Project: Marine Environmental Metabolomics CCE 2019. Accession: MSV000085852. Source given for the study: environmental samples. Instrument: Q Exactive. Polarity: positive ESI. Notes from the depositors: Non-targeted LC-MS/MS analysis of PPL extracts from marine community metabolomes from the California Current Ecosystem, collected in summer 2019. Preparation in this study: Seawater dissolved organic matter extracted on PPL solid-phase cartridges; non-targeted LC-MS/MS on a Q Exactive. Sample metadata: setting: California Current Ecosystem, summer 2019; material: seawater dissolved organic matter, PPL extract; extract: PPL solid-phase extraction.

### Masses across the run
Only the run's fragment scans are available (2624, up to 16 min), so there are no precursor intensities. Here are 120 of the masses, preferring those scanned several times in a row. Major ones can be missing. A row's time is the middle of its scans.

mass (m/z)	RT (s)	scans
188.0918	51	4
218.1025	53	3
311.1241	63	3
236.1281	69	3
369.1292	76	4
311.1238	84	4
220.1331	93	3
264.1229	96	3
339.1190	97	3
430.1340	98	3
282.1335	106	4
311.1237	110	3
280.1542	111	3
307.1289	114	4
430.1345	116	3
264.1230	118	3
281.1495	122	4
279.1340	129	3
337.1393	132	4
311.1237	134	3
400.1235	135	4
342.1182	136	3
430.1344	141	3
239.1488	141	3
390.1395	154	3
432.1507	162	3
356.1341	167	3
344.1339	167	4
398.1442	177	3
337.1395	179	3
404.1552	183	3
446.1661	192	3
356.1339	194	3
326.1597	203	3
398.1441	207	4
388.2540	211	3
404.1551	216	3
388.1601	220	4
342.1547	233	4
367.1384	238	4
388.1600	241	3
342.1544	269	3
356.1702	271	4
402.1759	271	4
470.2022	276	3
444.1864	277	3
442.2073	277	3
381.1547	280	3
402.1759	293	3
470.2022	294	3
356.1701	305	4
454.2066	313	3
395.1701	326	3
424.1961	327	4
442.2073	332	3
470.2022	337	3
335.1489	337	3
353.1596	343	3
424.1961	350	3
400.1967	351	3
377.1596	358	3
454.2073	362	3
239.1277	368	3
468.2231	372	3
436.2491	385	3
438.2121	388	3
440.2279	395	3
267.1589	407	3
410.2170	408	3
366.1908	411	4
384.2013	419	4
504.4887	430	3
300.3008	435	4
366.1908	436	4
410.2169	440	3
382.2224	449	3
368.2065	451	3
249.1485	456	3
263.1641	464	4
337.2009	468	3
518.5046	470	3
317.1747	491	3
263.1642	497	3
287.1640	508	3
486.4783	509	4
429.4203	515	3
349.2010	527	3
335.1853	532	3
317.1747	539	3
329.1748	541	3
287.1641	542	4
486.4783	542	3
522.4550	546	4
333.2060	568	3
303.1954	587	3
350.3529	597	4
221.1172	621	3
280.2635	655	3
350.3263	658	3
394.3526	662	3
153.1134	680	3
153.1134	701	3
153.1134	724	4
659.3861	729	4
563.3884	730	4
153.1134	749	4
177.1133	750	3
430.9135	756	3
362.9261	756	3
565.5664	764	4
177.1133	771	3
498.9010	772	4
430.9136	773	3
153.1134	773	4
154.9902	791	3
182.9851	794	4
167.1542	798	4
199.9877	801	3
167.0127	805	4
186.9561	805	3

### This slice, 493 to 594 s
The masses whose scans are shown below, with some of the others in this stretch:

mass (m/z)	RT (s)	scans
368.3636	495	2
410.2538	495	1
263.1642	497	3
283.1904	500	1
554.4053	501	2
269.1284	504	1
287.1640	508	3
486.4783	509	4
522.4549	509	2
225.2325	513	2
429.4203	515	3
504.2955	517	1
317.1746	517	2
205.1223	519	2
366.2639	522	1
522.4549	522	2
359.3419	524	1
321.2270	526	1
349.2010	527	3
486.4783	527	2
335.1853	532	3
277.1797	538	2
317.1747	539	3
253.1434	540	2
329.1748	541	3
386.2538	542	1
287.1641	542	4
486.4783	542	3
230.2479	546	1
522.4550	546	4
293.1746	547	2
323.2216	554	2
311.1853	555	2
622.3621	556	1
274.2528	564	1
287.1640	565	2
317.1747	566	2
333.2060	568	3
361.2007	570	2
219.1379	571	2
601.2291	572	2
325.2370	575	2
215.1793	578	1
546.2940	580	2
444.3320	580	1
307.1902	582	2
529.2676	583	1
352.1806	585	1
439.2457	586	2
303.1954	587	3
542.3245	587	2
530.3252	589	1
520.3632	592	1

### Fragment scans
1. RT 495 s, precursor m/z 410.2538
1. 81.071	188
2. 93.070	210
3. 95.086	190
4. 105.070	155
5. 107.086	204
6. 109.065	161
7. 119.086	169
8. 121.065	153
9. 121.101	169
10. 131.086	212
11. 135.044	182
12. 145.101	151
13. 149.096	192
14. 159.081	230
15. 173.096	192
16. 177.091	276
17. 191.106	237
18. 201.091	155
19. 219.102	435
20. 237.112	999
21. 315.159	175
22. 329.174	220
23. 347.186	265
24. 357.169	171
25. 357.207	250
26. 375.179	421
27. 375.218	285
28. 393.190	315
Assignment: Likely formula C22H32O6 ([M+NH4]+, ion C22H36NO6+). Confidence 0.99.
Peak formulas, by exact mass:
- 375.218 C22H31O5+ loss of H2O + NH3
- 357.207 C22H29O4+ loss of 2 H2O + NH3
- 347.186 C20H27O5+
- 315.159 C19H23O4+
- 219.102 C13H15O3+
- 201.091 C13H13O2+
- 191.106 C12H15O2+
- 177.091 C11H13O2+
- 173.096 C12H13O+
- 159.081 C11H11O+
- 149.096 C10H13O+
- 135.044 C8H7O2+
- 131.086 C10H11+
- 121.065 C8H9O+
- 119.086 C9H11+
- 109.065 C7H9O+
- 107.086 C8H11+
- 105.070 C8H9+
- 95.086 C7H11+
- 93.070 C7H9+
- 81.071 C6H9+

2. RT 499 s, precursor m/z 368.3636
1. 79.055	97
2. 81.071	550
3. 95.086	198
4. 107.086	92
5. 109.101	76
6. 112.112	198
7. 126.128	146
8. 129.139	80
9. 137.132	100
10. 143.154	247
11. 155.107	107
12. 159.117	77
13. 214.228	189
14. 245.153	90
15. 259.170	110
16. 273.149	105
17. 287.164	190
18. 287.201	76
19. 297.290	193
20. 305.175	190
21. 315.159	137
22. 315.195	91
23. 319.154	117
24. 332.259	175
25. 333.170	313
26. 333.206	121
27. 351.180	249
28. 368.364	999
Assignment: The ion is C22H46N3O+. Another ion of the same compound would help confirm this. Confidence 0.96.
Peak formulas, by exact mass:
- 368.364 C22H46N3O+ (precursor)
- 214.228 C12H28N3+
- 159.117 C12H15+
- 143.154 C8H19N2+
- 137.132 C10H17+
- 129.139 C7H17N2+
- 126.128 C8H16N+
- 112.112 C7H14N+
- 109.101 C8H13+
- 107.086 C8H11+
- 95.086 C7H11+
- 81.071 C6H9+
- 79.055 C6H7+

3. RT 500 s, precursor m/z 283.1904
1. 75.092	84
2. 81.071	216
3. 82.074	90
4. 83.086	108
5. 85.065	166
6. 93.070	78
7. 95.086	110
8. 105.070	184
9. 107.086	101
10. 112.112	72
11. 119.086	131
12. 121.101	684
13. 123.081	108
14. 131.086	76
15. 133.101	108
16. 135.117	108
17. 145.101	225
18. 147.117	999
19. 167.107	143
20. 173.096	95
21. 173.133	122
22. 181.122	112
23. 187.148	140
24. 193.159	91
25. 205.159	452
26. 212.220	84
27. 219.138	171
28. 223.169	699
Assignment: Likely formula C16H26O4 ([M+H]+, ion C16H27O4+). Confidence 0.89.
Peak formulas, by exact mass:
- 223.169 C14H23O2+ loss of C2H4O2
- 219.138 C14H19O2+
- 205.159 C14H21O+ loss of C2H6O3
- 193.159 C13H21O+ loss of C3H6O3
- 187.148 C14H19+
- 181.122 C11H17O2+
- 173.133 C13H17+
- 167.107 C10H15O2+
- 147.117 C11H15+
- 135.117 C10H15+
- 131.086 C10H11+
- 123.081 C8H11O+
- 119.086 C9H11+
- 107.086 C8H11+
- 105.070 C8H9+
- 95.086 C7H11+
- 93.070 C7H9+
- 85.065 C5H9O+
- 83.086 C6H11+
- 81.071 C6H9+

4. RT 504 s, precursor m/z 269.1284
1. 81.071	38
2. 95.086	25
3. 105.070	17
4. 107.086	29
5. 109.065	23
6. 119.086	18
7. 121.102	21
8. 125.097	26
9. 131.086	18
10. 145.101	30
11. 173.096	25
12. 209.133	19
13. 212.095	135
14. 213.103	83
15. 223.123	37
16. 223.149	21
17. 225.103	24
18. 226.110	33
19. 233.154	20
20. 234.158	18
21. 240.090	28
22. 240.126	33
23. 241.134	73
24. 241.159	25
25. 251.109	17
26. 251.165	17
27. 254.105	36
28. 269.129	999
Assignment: Likely formula C16H16N2O2 ([M+H]+, ion C16H17N2O2+). Confidence 0.84.
Peak formulas, by exact mass:
- 269.129 C16H17N2O2+ (precursor)
- 254.105 C15H14N2O2+•
- 241.134 C15H17N2O+ loss of CO
- 240.126 C15H16N2O+•
- 240.090 C14H12N2O2+•
- 226.110 C14H14N2O+•
- 225.103 C14H13N2O+ loss of C2H4O
- 223.123 C15H15N2+ loss of CH2O2
- 213.103 C13H13N2O+ loss of C3H4O
- 212.095 C13H12N2O+•
- 173.096 C12H13O+ loss of C4H4N2O
- 131.086 C10H11+
- 125.097 C8H13O+
- 119.086 C9H11+
- 109.065 C7H9O+
- 107.086 C8H11+
- 105.070 C8H9+
- 95.086 C7H11+
- 81.071 C6H9+

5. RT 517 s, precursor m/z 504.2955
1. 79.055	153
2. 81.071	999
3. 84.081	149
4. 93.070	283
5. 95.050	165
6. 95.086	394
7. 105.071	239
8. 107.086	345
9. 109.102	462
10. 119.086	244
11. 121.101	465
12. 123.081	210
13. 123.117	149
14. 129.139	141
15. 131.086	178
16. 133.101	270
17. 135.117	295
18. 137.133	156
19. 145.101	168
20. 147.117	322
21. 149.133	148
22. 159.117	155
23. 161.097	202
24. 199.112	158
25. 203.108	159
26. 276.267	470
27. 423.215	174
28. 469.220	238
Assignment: Likely formula C28H38O7 ([M+NH4]+, ion C28H42NO7+). Confidence 0.77.
Peak formulas, by exact mass:
- 203.108 C13H15O2+
- 199.112 C14H15O+
- 161.097 C11H13O+
- 159.117 C12H15+
- 149.133 C11H17+
- 147.117 C11H15+
- 137.133 C10H17+
- 135.117 C10H15+
- 131.086 C10H11+
- 123.117 C9H15+
- 123.081 C8H11O+
- 119.086 C9H11+
- 109.102 C8H13+
- 107.086 C8H11+
- 105.071 C8H9+
- 95.086 C7H11+
- 95.050 C6H7O+
- 93.070 C7H9+
- 81.071 C6H9+
- 79.055 C6H7+

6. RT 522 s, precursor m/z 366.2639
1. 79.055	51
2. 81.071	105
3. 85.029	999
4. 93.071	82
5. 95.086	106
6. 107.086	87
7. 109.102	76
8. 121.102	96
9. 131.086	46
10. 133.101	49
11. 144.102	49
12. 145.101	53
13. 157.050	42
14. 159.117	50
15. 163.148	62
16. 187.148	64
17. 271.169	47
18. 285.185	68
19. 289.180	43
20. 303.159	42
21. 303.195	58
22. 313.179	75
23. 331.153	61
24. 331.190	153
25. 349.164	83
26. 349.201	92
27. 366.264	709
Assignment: The ion is C21H36NO4+. Confidence 1.00. Class: Fatty Acyls.
Peak formulas, by exact mass:
- 366.264 C21H36NO4+ (precursor)
- 187.148 C14H19+
- 163.148 C12H19+
- 159.117 C12H15+
- 157.050 C7H9O4+
- 144.102 C7H14NO2+
- 131.086 C10H11+
- 109.102 C8H13+
- 107.086 C8H11+
- 95.086 C7H11+
- 93.071 C7H9+
- 85.029 C4H5O2+
- 81.071 C6H9+
- 79.055 C6H7+

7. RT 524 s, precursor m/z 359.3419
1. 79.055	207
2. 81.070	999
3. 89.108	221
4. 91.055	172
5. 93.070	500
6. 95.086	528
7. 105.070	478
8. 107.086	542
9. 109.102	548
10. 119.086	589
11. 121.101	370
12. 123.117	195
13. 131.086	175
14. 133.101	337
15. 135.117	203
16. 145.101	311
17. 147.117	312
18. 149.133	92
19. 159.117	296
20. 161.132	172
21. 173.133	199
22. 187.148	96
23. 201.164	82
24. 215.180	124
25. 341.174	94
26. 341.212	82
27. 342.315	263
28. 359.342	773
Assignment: Likely formula C24H42N2 ([M+H]+, ion C24H43N2+). Confidence 0.79.
Peak formulas, by exact mass:
- 359.342 C24H43N2+ (precursor)
- 215.180 C16H23+
- 201.164 C15H21+
- 187.148 C14H19+
- 173.133 C13H17+
- 161.132 C12H17+
- 159.117 C12H15+
- 149.133 C11H17+
- 147.117 C11H15+
- 135.117 C10H15+
- 131.086 C10H11+
- 123.117 C9H15+
- 119.086 C9H11+
- 109.102 C8H13+
- 107.086 C8H11+
- 105.070 C8H9+
- 95.086 C7H11+
- 93.070 C7H9+
- 91.055 C7H7+
- 89.108 C4H13N2+
- 81.070 C6H9+
- 79.055 C6H7+

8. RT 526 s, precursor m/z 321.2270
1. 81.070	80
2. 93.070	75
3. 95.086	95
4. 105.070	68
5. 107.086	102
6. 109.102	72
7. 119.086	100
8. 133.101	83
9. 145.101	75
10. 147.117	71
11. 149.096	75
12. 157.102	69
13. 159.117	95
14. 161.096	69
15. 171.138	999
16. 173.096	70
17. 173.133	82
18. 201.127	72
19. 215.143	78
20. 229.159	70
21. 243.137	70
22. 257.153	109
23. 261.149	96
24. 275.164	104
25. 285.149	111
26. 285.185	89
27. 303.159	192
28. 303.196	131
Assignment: Likely formula C16H32O6 ([M+H]+, ion C16H33O6+). Confidence 0.94.
Structure candidates for C16H32O6 [M+H]+, most likely first:
- 2-[2-[2-(2-hydroxyethoxy)ethoxy]ethoxy]ethyl octanoate, CCCCCCCC(=O)OCCOCCOCCOCCO (0.24)
- other (0.76)
Peak formulas, by exact mass:
- 173.133 C13H17+
- 173.096 C12H13O+
- 171.138 C10H19O2+
- 161.096 C11H13O+
- 159.117 C12H15+
- 157.102 C12H13+
- 149.096 C10H13O+
- 147.117 C11H15+
- 119.086 C9H11+
- 109.102 C8H13+
- 107.086 C8H11+
- 105.070 C8H9+
- 95.086 C7H11+
- 93.070 C7H9+
- 81.070 C6H9+

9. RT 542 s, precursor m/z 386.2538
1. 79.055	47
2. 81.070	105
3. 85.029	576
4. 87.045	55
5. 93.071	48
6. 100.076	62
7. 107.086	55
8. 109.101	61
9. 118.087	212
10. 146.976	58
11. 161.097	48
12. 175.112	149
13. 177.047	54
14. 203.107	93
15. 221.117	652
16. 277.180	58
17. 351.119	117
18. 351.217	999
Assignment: The ion is C20H36NO6+.

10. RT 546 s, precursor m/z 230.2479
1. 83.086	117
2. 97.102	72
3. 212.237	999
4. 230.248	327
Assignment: Likely formula C14H31NO ([M+H]+, ion C14H32NO+). Confidence 0.98.
Peak formulas, by exact mass:
- 230.248 C14H32NO+ (precursor)
- 212.237 C14H30N+ loss of H2O
- 97.102 C7H13+
- 83.086 C6H11+

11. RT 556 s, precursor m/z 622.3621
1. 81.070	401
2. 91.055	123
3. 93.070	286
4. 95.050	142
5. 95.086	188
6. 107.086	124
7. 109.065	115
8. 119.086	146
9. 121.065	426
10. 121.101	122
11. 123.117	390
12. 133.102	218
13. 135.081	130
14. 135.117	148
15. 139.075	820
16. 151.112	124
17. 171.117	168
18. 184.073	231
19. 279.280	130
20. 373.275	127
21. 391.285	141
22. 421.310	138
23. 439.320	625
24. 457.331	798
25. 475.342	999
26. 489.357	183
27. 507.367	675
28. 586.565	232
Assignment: Ion formula probably C30H56NO10S+. Confidence 0.75.
Peak formulas, by exact mass:
- 475.342 C29H47O5+
- 421.310 C29H41O2+
- 391.285 C24H39O4+
- 171.117 C13H15+
- 151.112 C10H15O+
- 139.075 C8H11O2+
- 135.117 C10H15+
- 135.081 C9H11O+
- 123.117 C9H15+
- 121.065 C8H9O+
- 119.086 C9H11+
- 109.065 C7H9O+
- 107.086 C8H11+
- 95.086 C7H11+
- 95.050 C6H7O+
- 93.070 C7H9+
- 91.055 C7H7+
- 81.070 C6H9+

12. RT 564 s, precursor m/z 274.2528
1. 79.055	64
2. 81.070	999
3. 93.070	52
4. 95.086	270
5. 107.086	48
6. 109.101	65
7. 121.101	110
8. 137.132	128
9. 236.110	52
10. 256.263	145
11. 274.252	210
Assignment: The ion is C19H32N+. Confidence 1.00.
Peak formulas, by exact mass:
- 274.252 C19H32N+ (precursor)
- 137.132 C10H17+
- 109.101 C8H13+
- 107.086 C8H11+
- 95.086 C7H11+
- 93.070 C7H9+
- 81.070 C6H9+
- 79.055 C6H7+

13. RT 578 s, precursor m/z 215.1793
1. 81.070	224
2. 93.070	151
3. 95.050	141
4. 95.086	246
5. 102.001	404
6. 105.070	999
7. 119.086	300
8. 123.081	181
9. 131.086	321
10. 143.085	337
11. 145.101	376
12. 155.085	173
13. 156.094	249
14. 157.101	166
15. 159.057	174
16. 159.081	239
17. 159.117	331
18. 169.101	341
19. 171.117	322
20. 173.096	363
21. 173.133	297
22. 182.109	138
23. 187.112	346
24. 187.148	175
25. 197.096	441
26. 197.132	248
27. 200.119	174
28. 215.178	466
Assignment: Ion formula probably C16H23+. Confidence 0.82.
Peak formulas, by exact mass:
- 215.178 C16H23+ (precursor)
- 187.148 C14H19+ loss of C2H4
- 173.133 C13H17+ loss of C3H6
- 171.117 C13H15+ loss of C3H8
- 159.117 C12H15+ loss of C4H8
- 157.101 C12H13+ loss of C4H10
- 143.085 C11H11+ loss of C5H12
- 131.086 C10H11+ loss of C6H12
- 119.086 C9H11+ loss of C7H12
- 105.070 C8H9+
- 95.086 C7H11+
- 93.070 C7H9+
- 81.070 C6H9+

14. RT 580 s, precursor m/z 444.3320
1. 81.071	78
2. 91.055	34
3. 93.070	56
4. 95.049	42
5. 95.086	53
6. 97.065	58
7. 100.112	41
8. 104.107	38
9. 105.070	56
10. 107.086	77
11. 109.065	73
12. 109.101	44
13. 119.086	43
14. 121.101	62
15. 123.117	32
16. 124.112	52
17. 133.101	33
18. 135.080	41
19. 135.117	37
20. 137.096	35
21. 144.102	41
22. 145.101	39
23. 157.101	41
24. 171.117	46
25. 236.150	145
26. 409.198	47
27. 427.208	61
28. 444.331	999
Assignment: Fragments are those of a lyso-DGTS or lyso-DGTA betaine lipid. Mass fits LDGTS 14:1, C24H45NO6, as [M+H]+.
Peak formulas, by exact mass:
- 444.331 C24H46NO6+ (precursor)
- 236.150 C10H22NO5+
- 171.117 C13H15+
- 157.101 C12H13+
- 144.102 C7H14NO2+
- 137.096 C9H13O+
- 135.117 C10H15+
- 135.080 C9H11O+
- 124.112 C8H14N+
- 123.117 C9H15+
- 119.086 C9H11+
- 109.101 C8H13+
- 109.065 C7H9O+
- 107.086 C8H11+
- 105.070 C8H9+
- 100.112 C6H14N+
- 97.065 C6H9O+
- 95.086 C7H11+
- 95.049 C6H7O+
- 93.070 C7H9+
- 91.055 C7H7+
- 81.071 C6H9+

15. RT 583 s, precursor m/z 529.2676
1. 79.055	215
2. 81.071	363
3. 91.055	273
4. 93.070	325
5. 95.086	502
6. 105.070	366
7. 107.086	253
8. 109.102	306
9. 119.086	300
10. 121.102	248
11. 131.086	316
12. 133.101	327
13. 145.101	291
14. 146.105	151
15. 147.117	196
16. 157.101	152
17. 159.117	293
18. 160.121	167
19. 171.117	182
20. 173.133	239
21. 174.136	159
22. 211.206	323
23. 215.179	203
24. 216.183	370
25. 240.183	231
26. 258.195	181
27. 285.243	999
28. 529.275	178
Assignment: The ion is C23H45O11S+. Another ion of the same compound would help confirm this. Confidence 0.96.
Peak formulas, by exact mass:
- 529.275 C23H45O11S+ (precursor)
- 285.243 C17H33O3+
- 211.206 C14H27O+
- 173.133 C13H17+
- 171.117 C13H15+
- 159.117 C12H15+
- 157.101 C12H13+
- 147.117 C11H15+
- 131.086 C10H11+
- 119.086 C9H11+
- 109.102 C8H13+
- 107.086 C8H11+
- 105.070 C8H9+
- 95.086 C7H11+
- 93.070 C7H9+
- 91.055 C7H7+
- 81.071 C6H9+
- 79.055 C6H7+

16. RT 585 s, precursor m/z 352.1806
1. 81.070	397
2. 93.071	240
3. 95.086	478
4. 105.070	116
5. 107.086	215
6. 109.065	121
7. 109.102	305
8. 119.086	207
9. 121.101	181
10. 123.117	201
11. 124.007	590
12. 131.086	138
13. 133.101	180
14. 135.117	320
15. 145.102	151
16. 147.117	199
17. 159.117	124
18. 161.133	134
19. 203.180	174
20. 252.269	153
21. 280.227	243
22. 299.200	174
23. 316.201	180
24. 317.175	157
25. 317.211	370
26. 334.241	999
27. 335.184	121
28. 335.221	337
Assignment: Small ions: 161.133 C12H17+, 159.117 C12H15+, 147.117 C11H15+, 135.117 C10H15+, 131.086 C10H11+, 123.117 C9H15+, 119.086 C9H11+, 109.102 C8H13+, 109.065 C7H9O+, 107.086 C8H11+, 105.070 C8H9+, 95.086 C7H11+, 93.071 C7H9+, 81.070 C6H9+. No formula scored well. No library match.

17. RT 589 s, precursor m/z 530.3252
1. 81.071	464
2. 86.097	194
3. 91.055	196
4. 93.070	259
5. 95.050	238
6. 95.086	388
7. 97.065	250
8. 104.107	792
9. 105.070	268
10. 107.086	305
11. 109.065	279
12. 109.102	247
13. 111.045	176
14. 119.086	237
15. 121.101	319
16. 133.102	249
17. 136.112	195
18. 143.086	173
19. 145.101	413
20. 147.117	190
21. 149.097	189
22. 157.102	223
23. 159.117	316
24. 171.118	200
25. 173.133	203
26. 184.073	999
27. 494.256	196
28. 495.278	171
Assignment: LPC 19:4, C27H48NO7P, [M+H]+; lysophosphatidylcholine by its class-specific fragments.
Peak formulas, by exact mass:
- 184.073 C5H15NO4P+
- 173.133 C13H17+
- 171.118 C13H15+
- 159.117 C12H15+
- 157.102 C12H13+
- 149.097 C10H13O+
- 147.117 C11H15+
- 143.086 C11H11+
- 136.112 C9H14N+
- 119.086 C9H11+
- 111.045 C6H7O2+
- 109.102 C8H13+
- 109.065 C7H9O+
- 107.086 C8H11+
- 105.070 C8H9+
- 104.107 C5H14NO+
- 97.065 C6H9O+
- 95.086 C7H11+
- 95.050 C6H7O+
- 93.070 C7H9+
- 91.055 C7H7+
- 86.097 C5H12N+
- 81.071 C6H9+

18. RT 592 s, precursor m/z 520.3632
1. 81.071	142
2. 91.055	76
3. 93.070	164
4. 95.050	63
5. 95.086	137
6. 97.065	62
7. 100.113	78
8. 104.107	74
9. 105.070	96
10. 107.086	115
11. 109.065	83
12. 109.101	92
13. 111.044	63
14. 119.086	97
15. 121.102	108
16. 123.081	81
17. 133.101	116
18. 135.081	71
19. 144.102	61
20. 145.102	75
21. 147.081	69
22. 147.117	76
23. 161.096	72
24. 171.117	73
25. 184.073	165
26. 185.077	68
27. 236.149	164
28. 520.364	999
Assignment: LDGTS 20:5, C30H49NO6, [M+H]+; lyso-DGTS or lyso-DGTA betaine lipid by its class-specific fragments.
Peak formulas, by exact mass:
- 520.364 C30H50NO6+ (precursor)
- 236.149 C10H22NO5+
- 171.117 C13H15+
- 161.096 C11H13O+
- 147.117 C11H15+
- 147.081 C10H11O+
- 144.102 C7H14NO2+
- 135.081 C9H11O+
- 123.081 C8H11O+
- 119.086 C9H11+
- 111.044 C6H7O2+
- 109.101 C8H13+
- 109.065 C7H9O+
- 107.086 C8H11+
- 105.070 C8H9+
- 100.113 C6H14N+
- 97.065 C6H9O+
- 95.086 C7H11+
- 95.050 C6H7O+
- 93.070 C7H9+
- 91.055 C7H7+
- 81.071 C6H9+

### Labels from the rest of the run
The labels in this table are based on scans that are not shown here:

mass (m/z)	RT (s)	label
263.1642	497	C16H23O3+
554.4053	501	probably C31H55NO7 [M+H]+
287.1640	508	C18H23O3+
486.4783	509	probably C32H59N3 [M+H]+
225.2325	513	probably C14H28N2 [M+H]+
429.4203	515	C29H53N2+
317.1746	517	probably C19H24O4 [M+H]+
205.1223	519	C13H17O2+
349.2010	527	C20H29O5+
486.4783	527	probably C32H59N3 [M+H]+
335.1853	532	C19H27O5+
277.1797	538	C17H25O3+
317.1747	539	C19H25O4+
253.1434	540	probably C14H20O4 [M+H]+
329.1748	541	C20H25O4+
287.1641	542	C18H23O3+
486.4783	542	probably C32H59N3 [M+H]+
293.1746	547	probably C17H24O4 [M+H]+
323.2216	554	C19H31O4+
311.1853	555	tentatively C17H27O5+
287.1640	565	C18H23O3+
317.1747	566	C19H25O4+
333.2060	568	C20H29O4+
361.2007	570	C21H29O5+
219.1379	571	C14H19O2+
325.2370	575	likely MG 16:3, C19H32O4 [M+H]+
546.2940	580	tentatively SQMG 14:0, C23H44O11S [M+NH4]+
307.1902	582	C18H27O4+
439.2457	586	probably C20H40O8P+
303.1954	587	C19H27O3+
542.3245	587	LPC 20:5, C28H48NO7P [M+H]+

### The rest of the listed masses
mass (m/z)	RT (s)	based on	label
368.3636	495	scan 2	probably C22H46N3O+
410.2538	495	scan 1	probably C22H32O6 [M+NH4]+
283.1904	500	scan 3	probably C16H26O4 [M+H]+
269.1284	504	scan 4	probably C16H16N2O2 [M+H]+
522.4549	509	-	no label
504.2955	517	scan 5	probably C28H38O7 [M+NH4]+
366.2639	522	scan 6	C21H36NO4+
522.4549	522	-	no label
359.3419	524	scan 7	probably C24H42N2 [M+H]+
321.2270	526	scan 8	probably C16H32O6 [M+H]+
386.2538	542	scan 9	probably C20H36NO6+
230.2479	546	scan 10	probably C14H31NO [M+H]+
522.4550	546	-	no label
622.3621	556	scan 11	tentatively C30H56NO10S+
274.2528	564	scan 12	C19H32N+
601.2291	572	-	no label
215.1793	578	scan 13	tentatively C16H23+
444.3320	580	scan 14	LDGTS 14:1, C24H45NO6 [M+H]+
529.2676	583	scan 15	probably C23H45O11S+
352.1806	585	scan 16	no label
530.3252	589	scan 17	LPC 19:4, C27H48NO7P [M+H]+
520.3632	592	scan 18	LDGTS 20:5, C30H49NO6 [M+H]+